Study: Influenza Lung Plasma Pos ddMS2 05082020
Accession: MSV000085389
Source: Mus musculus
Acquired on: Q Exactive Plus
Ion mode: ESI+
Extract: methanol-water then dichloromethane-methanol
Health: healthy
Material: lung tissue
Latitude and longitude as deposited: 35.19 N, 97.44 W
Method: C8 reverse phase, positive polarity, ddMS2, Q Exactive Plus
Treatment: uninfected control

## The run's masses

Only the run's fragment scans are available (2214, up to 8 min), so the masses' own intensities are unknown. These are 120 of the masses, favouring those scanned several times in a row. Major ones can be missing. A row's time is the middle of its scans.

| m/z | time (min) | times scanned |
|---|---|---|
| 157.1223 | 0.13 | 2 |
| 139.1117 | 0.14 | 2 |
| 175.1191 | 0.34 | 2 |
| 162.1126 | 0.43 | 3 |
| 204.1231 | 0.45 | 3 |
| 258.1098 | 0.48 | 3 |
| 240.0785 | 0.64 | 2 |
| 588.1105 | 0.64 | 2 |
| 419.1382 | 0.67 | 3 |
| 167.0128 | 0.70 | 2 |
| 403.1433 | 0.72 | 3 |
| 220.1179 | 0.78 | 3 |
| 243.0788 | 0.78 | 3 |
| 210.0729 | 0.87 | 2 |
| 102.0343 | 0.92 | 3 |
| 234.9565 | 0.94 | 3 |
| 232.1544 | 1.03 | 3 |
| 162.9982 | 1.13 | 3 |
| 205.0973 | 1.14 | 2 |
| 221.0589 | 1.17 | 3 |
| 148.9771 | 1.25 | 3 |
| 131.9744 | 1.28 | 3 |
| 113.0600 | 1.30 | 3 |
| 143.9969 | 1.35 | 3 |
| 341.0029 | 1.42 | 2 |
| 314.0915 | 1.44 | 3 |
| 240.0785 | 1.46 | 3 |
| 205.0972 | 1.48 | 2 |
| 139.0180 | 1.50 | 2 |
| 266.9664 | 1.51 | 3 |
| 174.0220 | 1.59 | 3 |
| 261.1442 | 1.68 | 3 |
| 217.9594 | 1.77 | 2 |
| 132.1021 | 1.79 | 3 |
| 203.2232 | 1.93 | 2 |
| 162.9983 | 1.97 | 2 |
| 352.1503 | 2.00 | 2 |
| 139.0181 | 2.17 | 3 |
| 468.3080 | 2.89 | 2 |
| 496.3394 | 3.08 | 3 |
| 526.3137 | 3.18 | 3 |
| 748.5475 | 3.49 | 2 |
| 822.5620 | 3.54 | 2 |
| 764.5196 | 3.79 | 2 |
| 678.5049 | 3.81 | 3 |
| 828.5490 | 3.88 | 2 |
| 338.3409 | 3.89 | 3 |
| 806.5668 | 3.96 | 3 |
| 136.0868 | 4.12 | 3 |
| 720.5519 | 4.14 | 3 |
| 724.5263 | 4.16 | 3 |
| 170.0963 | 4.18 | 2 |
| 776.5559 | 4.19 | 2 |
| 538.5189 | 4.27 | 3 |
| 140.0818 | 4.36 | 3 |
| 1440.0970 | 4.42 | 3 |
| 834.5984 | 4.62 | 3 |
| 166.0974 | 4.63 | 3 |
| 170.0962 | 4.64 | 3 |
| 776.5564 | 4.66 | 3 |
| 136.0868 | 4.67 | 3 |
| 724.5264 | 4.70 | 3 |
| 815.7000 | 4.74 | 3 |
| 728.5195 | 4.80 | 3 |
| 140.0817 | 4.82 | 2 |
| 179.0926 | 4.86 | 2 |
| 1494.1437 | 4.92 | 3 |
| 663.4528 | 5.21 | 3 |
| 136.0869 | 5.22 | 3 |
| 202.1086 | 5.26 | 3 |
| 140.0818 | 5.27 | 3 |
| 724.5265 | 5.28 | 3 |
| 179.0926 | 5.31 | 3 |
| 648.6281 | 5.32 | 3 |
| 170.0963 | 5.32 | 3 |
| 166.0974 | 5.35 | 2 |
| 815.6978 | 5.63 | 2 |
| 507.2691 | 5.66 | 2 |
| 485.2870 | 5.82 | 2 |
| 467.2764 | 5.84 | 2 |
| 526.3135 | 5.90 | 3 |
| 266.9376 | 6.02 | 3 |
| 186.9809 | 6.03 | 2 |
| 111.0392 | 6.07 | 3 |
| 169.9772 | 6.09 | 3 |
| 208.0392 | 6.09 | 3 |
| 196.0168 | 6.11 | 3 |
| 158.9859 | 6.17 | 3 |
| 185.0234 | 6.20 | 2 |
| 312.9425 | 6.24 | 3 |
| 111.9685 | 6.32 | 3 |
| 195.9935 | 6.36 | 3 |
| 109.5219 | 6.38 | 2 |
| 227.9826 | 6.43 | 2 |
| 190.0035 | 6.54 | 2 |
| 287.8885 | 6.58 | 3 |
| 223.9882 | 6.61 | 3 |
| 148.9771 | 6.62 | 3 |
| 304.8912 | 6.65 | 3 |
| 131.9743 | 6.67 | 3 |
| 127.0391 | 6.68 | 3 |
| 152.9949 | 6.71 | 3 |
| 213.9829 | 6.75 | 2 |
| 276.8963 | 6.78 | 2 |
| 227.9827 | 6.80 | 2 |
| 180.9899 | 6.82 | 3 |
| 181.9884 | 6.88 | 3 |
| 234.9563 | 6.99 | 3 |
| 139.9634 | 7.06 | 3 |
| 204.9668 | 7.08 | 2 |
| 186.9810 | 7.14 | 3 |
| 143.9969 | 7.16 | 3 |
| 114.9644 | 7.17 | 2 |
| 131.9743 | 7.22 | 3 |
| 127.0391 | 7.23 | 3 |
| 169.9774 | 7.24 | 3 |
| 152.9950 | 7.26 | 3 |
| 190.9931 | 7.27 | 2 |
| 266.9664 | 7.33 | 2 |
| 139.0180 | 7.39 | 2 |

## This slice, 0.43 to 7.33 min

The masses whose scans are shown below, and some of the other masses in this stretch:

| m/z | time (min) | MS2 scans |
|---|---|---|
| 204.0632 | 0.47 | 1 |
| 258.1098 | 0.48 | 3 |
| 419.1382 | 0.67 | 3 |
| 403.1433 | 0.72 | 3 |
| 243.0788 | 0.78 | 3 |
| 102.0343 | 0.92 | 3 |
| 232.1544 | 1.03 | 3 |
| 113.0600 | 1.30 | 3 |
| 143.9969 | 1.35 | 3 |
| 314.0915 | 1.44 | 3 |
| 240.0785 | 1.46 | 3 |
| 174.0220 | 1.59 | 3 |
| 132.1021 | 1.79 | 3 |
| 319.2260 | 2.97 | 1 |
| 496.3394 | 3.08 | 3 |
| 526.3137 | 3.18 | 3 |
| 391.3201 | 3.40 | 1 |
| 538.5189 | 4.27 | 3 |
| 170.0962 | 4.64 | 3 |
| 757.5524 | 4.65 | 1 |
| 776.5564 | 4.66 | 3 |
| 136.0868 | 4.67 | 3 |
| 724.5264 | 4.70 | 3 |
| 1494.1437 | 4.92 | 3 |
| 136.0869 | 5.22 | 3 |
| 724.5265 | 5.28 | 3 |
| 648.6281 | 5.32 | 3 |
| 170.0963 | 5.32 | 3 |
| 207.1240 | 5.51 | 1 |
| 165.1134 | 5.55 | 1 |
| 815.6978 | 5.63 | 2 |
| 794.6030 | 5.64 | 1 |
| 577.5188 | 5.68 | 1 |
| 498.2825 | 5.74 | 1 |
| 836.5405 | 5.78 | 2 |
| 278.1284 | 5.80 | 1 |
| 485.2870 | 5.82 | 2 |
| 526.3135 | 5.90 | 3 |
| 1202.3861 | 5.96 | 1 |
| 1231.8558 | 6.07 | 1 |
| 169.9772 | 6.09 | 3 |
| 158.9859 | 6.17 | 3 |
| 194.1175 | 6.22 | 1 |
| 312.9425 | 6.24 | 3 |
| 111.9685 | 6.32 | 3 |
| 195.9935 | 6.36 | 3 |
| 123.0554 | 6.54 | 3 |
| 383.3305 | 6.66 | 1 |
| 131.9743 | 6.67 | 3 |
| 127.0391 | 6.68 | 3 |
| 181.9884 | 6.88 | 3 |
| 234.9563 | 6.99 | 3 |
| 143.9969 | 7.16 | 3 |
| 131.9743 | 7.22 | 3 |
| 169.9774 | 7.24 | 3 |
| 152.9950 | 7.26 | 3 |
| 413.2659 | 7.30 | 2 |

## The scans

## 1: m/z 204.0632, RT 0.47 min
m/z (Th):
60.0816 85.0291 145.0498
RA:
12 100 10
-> Best ion formula, uncertain: C4H15NO6P+. This ion alone may not settle the call. Confidence 0.78.
Peak assignments:
- 85.0291: C4H5O2+

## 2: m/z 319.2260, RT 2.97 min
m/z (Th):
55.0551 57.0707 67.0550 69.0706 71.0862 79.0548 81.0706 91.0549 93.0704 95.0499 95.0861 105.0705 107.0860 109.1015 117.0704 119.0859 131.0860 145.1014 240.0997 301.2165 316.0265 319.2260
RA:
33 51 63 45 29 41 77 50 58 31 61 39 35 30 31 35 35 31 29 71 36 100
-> Neutral losses: H2O to 301.2165. By mass alone: 145.1014 C11H13+, 131.0860 C10H11+, 119.0859 C9H11+, 117.0704 C9H9+, 109.1015 C8H13+, 107.0860 C8H11+, 105.0705 C8H9+, 95.0861 C7H11+, 95.0499 C6H7O+, 93.0704 C7H9+, 91.0549 C7H7+, 81.0706 C6H9+, 79.0548 C6H7+, 71.0862 C5H11+, 69.0706 C5H9+, 67.0550 C5H7+, 57.0707 C4H9+, 55.0551 C4H7+. No confident formula. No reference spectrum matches.

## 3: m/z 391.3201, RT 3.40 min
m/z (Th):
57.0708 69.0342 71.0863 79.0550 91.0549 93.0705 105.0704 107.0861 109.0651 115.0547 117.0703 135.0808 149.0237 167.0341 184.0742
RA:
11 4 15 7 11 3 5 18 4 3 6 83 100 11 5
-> Ion formula C25H43O3+; adduct and structure open. Confidence 0.90.
Peak assignments:
- 135.0808: C9H11O+
- 117.0703: C9H9+
- 107.0861: C8H11+
- 105.0704: C8H9+
- 91.0549: C7H7+
- 79.0550: C6H7+
- 71.0863: C5H11+
- 57.0708: C4H9+

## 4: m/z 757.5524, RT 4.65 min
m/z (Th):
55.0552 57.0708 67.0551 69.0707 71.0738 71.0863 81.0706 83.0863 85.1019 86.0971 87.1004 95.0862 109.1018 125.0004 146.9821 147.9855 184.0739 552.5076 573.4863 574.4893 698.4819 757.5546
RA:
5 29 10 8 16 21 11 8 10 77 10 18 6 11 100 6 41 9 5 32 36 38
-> Best ion formula, uncertain: C41H78N2O8P+. This ion alone may not settle the call. Confidence 0.53.
Peak assignments:
- 757.5546: C41H78N2O8P+ (precursor)
- 698.4819: C38H69NO8P+ loss of C3H9N
- 184.0739: C5H15NO4P+
- 125.0004: C2H6O4P+
- 109.1018: C8H13+
- 95.0862: C7H11+
- 86.0971: C5H12N+
- 85.1019: C6H13+
- 83.0863: C6H11+
- 81.0706: C6H9+
- 71.0863: C5H11+
- 69.0707: C5H9+
- 67.0551: C5H7+
- 57.0708: C4H9+
- 55.0552: C4H7+

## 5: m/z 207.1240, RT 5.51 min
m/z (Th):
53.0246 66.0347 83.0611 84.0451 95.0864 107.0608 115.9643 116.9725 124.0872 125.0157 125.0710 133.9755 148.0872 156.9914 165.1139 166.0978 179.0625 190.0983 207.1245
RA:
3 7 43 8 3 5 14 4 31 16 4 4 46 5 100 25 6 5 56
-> Ion formula C10H15N4O+; adduct and structure open. Confidence 0.95.
Peak assignments:
- 207.1245: C10H15N4O+ (precursor)
- 190.0983: C10H12N3O+ loss of NH3
- 166.0978: C8H12N3O+ loss of C2H3N
- 165.1139: C8H13N4+ loss of C2H2O
- 148.0872: C8H10N3+ loss of C2H5NO
- 125.0710: C6H9N2O+ loss of C4H6N2
- 124.0872: C6H10N3+ loss of C4H5NO
- 107.0608: C6H7N2+ loss of C4H8N2O
- 84.0451: C4H6NO+ loss of C6H9N3
- 83.0611: C4H7N2+ loss of C6H8N2O
- 66.0347: C4H4N+ loss of C6H11N3O

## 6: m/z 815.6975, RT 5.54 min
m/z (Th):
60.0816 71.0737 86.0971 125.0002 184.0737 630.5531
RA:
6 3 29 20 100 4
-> Fragments are those of a sphingomyelin. Mass fits SM 42:1;O2, C47H95N2O6P, as [M+H]+. Only the total of carbons and double bonds is known.
Peak assignments:
- 184.0737: C5H15NO4P+
- 125.0002: C2H6O4P+
- 86.0971: C5H12N+
- 60.0816: C3H10N+

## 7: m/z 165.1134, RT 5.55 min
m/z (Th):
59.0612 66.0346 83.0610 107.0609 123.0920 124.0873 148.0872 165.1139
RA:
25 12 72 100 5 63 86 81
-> Ion formula C8H13N4+; adduct and structure open. Confidence 1.00.
Peak assignments:
- 165.1139: C8H13N4+ (precursor)
- 148.0872: C8H10N3+ loss of NH3
- 124.0873: C6H10N3+ loss of C2H3N
- 123.0920: C7H11N2+ loss of CH2N2
- 107.0609: C6H7N2+ loss of C2H6N2
- 83.0610: C4H7N2+ loss of C4H6N2
- 66.0346: C4H4N+ loss of C4H9N3
- 59.0612: C2H7N2+ loss of C6H6N2

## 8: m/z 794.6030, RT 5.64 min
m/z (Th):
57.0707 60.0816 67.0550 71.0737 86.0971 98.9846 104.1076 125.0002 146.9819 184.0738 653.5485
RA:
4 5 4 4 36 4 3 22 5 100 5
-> [M+H]+ of PC O-38:5, C46H84NO7P. Confidence 0.95.
Peak assignments:
- 653.5485: C36H78O7P+ loss of C10H7N
- 184.0738: C5H15NO4P+
- 125.0002: C2H6O4P+
- 86.0971: C5H12N+
- 60.0816: C3H10N+

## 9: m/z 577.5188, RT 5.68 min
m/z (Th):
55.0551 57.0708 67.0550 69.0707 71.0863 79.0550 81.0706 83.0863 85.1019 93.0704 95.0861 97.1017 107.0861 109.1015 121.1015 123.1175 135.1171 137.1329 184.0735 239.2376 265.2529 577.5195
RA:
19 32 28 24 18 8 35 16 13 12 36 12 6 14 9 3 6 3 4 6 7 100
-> Best ion formula, uncertain: C37H69O4+.
Peak assignments:
- 577.5195: C37H69O4+ (precursor)
- 265.2529: C18H33O+
- 239.2376: C16H31O+
- 137.1329: C10H17+
- 135.1171: C10H15+
- 123.1175: C9H15+
- 121.1015: C9H13+
- 109.1015: C8H13+
- 107.0861: C8H11+
- 97.1017: C7H13+
- 95.0861: C7H11+
- 93.0704: C7H9+
- 85.1019: C6H13+
- 83.0863: C6H11+
- 81.0706: C6H9+
- 79.0550: C6H7+
- 71.0863: C5H11+
- 69.0707: C5H9+
- 67.0550: C5H7+
- 57.0708: C4H9+
- 55.0551: C4H7+

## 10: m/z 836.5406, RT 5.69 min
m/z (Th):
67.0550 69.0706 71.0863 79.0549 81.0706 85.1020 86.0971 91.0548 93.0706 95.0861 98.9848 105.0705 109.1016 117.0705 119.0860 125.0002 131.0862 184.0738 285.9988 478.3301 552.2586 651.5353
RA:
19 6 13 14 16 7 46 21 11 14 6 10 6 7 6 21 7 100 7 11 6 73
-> C46H79NO10P+; most likely C46H78NO10P as [M+H]+. No structure assigned. Confidence 0.97. Likely class: Glycerophospholipids.
Peak assignments:
- 478.3301: C24H49NO6P+
- 184.0738: C5H15NO4P+
- 131.0862: C10H11+
- 125.0002: C2H6O4P+
- 119.0860: C9H11+
- 117.0705: C9H9+
- 109.1016: C8H13+
- 105.0705: C8H9+
- 98.9848: H4O4P+
- 95.0861: C7H11+
- 93.0706: C7H9+
- 91.0548: C7H7+
- 86.0971: C5H12N+
- 85.1020: C6H13+
- 81.0706: C6H9+
- 79.0549: C6H7+
- 71.0863: C5H11+
- 69.0706: C5H9+
- 67.0550: C5H7+

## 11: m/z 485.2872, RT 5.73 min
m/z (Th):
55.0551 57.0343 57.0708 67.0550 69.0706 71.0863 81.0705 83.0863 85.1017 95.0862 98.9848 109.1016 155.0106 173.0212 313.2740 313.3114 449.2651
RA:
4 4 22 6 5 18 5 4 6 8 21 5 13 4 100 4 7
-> [M+H]+ of LPG 16:0, C22H45O9P. Confidence 0.93.
Peak assignments:
- 313.3114: C20H41O2+ loss of C2H5O7P
- 313.2740: C19H37O3+ loss of C3H9O6P
- 155.0106: C3H8O5P+
- 109.1016: C8H13+
- 98.9848: H4O4P+
- 95.0862: C7H11+
- 85.1017: C6H13+
- 83.0863: C6H11+
- 81.0705: C6H9+
- 71.0863: C5H11+
- 69.0706: C5H9+
- 67.0550: C5H7+
- 57.0708: C4H9+
- 57.0343: C3H5O+

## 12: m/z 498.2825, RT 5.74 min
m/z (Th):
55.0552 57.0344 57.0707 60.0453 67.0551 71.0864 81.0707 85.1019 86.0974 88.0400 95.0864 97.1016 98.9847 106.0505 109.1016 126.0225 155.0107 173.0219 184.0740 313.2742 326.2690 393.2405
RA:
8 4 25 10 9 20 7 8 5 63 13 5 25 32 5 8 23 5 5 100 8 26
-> [M+H]+ of LPS 16:0, C22H44NO9P. Confidence 0.92.
Peak assignments:
- 393.2405: C19H38O6P+ loss of C3H7NO3
- 313.2742: C19H37O3+ loss of C3H8NO6P
- 184.0740: C5H15NO4P+
- 173.0219: C3H10O6P+
- 155.0107: C3H8O5P+
- 109.1016: C8H13+
- 106.0505: C3H8NO3+
- 98.9847: H4O4P+
- 97.1016: C7H13+
- 95.0864: C7H11+
- 88.0400: C3H6NO2+
- 86.0974: C5H12N+
- 85.1019: C6H13+
- 81.0707: C6H9+
- 71.0864: C5H11+
- 67.0551: C5H7+
- 60.0453: C2H6NO+
- 57.0707: C4H9+
- 55.0552: C4H7+

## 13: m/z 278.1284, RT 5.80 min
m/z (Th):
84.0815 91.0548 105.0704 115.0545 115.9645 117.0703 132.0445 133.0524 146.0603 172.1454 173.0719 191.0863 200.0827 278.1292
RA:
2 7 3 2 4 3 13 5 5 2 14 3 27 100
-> [M+H]+ of C17H15N3O: Coelenteramine, Nc1ncc(-c2ccc(O)cc2)nc1Cc1ccccc1, or an isomer much like it. Confidence 0.92.
Chance of each structure for C17H15N3O [M+H]+:
- Coelenteramine, Nc1ncc(-c2ccc(O)cc2)nc1Cc1ccccc1, p=0.42
- not listed, p=0.58
Peak assignments:
- 278.1292: C17H16N3O+ (precursor)
- 200.0827: C11H10N3O+ loss of C6H6
- 191.0863: C15H11+ loss of C2H5N3O
- 173.0719: C10H9N2O+ loss of C7H7N
- 146.0603: C9H8NO+ loss of C8H8N2
- 133.0524: C8H7NO+•
- 132.0445: C8H6NO+ loss of C9H10N2
- 117.0703: C9H9+ loss of C8H7N3O
- 115.0545: C9H7+ loss of C8H9N3O
- 105.0704: C8H9+ loss of C9H7N3O
- 91.0548: C7H7+ loss of C10H9N3O
- 84.0815: C5H10N+ loss of C12H6N2O

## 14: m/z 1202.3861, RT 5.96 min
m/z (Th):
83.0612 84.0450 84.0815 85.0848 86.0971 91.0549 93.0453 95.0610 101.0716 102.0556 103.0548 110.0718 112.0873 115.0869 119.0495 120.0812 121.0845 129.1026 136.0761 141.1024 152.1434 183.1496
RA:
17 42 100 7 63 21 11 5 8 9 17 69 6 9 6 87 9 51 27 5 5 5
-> By mass alone: 120.0812 C8H10N+, 115.0869 C5H11N2O+, 112.0873 C5H10N3+, 110.0718 C5H8N3+, 103.0548 C8H7+, 102.0556 C4H8NO2+, 101.0716 C4H9N2O+, 93.0453 C5H5N2+, 91.0549 C7H7+, 86.0971 C5H12N+, 84.0815 C5H10N+, 84.0450 C4H6NO+, 83.0612 C4H7N2+. No confident formula. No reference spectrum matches.

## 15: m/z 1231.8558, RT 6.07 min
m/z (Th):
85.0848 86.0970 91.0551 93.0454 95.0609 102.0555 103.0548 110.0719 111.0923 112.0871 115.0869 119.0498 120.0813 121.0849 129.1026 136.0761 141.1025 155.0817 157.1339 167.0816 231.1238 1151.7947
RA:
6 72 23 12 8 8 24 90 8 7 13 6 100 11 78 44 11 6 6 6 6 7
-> By mass alone: 120.0813 C8H10N+, 115.0869 C5H11N2O+, 112.0871 C5H10N3+, 111.0923 C6H11N2+, 110.0719 C5H8N3+, 103.0548 C8H7+, 102.0555 C4H8NO2+, 95.0609 C5H7N2+, 93.0454 C5H5N2+, 91.0551 C7H7+, 86.0970 C5H12N+. No confident formula. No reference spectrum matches.

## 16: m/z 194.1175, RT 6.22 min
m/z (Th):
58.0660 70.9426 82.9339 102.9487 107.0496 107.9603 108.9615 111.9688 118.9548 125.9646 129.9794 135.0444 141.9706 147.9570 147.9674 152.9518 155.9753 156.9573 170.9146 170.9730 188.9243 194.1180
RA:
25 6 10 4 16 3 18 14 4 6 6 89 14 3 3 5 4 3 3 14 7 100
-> Ion formula C11H16NO2+; adduct and structure open. Confidence 0.96.
Chance of each structure for C11H16NO2 [M]+:
- (4-carboxyphenyl)methyl-trimethylazanium, C[N+](C)(C)Cc1ccc(C(=O)O)cc1, p=0.49
- not listed, p=0.51
Peak assignments:
- 194.1180: C11H16NO2+ (precursor)
- 135.0444: C8H7O2+ loss of C3H9N
- 107.0496: C7H7O+ loss of C4H9NO
- 58.0660: C3H8N+ loss of C8H8O2

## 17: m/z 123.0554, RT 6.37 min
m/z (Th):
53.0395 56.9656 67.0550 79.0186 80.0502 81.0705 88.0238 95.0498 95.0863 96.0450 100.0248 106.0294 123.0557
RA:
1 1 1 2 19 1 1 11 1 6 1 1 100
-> Tentative: Nicotinamide (C6H6N2O, [M+H]+), NC(=O)c1cccnc1, or a close isomer. The isomer Isonicotinamide (NC(=O)c1ccncc1) fits about as well.
Peak assignments:
- 123.0557: C6H7N2O+ (precursor)
- 106.0294: C6H4NO+ loss of NH3
- 96.0450: C5H6NO+ loss of HCN
- 80.0502: C5H6N+ loss of HNCO
- 53.0395: C4H5+ loss of C2H2N2O

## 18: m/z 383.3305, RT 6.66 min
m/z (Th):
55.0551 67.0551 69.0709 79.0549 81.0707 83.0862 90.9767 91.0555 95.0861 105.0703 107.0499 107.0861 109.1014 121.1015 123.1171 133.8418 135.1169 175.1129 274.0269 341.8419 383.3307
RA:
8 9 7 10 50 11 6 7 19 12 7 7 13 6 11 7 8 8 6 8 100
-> Ion formula C27H43O+; adduct and structure open. Confidence 1.00. Likely class: Steroids and steroid derivatives.
Chance of each structure for C27H42O [M+H]+:
- CC(C)CCCC(C)C1CCC2C3CCC4=CC(=O)C=CC4(C)C3CCC12C, p=0.15
- 3,5-cholestadien-7-one, CC(C)CCCC(C)C1CCC2C3C(=O)C=C4C=CCCC4(C)C3CCC12C, p=0.11
- not listed, p=0.74
Peak assignments:
- 383.3307: C27H43O+ (precursor)
- 175.1129: C12H15O+
- 135.1169: C10H15+
- 123.1171: C9H15+
- 121.1015: C9H13+
- 109.1014: C8H13+
- 107.0861: C8H11+
- 107.0499: C7H7O+
- 105.0703: C8H9+
- 95.0861: C7H11+
- 91.0555: C7H7+
- 83.0862: C6H11+
- 81.0707: C6H9+
- 79.0549: C6H7+
- 69.0709: C5H9+
- 67.0551: C5H7+
- 55.0551: C4H7+

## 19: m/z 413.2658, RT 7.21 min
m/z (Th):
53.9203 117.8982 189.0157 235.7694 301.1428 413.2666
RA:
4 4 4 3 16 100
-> Tentatively Dioctyl Phthalate, CCCCCCCCOC(=O)c1ccccc1C(=O)OCCCCCCCC or a related isomer (C24H38O4, [M+Na]+). Confidence 0.57. Likely class: Benzene and substituted derivatives.
Chance of each structure for C24H38O4 [M+Na]+:
- Dioctyl Phthalate, CCCCCCCCOC(=O)c1ccccc1C(=O)OCCCCCCCC, p=0.44
- Diisooctyl phthalate, CC(C)CCCCCOC(=O)c1ccccc1C(=O)OCCCCCC(C)C, p=0.10
- CCCCCCC(C)OC(=O)c1ccccc1C(=O)OC(C)CCCCCC, p=0.04
- Di-n-2-propylpentylphthalate, CCCC(CCC)COC(=O)c1ccccc1C(=O)OCC(CCC)CCC, p=0.04
- not listed, p=0.38
Peak assignments:
- 413.2666: C24H38NaO4+ (precursor)
- 301.1428: C16H22NaO4+ loss of C8H16

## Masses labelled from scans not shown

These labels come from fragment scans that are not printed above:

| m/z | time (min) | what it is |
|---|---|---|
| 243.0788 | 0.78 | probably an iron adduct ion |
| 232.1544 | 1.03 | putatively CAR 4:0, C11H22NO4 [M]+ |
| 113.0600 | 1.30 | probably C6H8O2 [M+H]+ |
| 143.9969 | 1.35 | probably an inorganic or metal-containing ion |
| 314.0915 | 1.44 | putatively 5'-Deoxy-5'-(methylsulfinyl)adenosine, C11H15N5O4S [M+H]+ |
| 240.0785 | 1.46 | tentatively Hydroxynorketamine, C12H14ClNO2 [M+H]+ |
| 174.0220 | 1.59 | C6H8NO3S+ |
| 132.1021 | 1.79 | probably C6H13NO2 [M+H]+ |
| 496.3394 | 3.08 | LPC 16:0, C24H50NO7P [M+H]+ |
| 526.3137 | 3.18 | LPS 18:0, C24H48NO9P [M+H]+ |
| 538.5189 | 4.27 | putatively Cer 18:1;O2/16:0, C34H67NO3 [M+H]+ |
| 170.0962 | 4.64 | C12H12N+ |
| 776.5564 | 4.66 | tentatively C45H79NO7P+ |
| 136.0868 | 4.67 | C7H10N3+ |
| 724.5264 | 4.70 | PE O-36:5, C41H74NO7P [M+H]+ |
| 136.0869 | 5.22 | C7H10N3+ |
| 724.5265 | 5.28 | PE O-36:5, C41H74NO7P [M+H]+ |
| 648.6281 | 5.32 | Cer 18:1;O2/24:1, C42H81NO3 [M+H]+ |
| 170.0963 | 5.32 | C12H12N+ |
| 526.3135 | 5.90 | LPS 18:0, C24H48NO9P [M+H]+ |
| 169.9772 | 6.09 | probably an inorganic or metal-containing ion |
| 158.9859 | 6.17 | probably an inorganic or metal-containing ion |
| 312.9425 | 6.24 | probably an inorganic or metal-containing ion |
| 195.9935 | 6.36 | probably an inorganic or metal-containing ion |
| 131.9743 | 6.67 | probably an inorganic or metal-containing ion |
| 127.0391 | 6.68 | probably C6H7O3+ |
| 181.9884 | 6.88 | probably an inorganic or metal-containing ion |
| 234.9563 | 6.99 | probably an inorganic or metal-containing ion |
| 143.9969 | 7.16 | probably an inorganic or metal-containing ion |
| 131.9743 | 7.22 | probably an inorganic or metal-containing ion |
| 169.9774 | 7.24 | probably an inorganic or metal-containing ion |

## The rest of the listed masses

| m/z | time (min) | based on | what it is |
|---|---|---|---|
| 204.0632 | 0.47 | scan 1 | tentatively C4H15NO6P+ |
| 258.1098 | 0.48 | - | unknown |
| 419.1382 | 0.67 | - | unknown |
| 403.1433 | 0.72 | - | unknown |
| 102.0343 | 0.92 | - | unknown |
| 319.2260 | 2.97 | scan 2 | unknown |
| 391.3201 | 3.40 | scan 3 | C25H43O3+ |
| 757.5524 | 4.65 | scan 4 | tentatively C41H78N2O8P+ |
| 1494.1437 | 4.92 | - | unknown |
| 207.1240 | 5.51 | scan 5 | C10H15N4O+ |
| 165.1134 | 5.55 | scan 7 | C8H13N4+ |
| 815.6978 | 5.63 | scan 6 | SM 42:1;O2, C47H95N2O6P [M+H]+ |
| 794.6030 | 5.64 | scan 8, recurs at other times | PC O-38:5, C46H84NO7P [M+H]+ (perhaps background, or a peak's tail) |
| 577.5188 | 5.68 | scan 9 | tentatively C37H69O4+ |
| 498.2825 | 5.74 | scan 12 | LPS 16:0, C22H44NO9P [M+H]+ |
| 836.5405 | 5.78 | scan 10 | probably C46H78NO10P [M+H]+ |
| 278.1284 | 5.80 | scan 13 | Coelenteramine or an isomer, C17H15N3O [M+H]+ |
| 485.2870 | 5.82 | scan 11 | LPG 16:0, C22H45O9P [M+H]+ |
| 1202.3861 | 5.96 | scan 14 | unknown |
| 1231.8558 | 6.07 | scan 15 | unknown |
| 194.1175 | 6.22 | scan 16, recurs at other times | C11H16NO2+ (perhaps background, or a peak's tail) |
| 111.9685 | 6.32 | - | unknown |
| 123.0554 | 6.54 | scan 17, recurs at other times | tentatively Nicotinamide or an isomer, C6H6N2O [M+H]+ (perhaps background, or a peak's tail) |
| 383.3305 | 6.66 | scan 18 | C27H43O+ |
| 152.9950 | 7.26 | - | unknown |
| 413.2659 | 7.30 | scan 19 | tentatively Dioctyl Phthalate or an isomer, C24H38O4 [M+Na]+, usually a lab contaminant |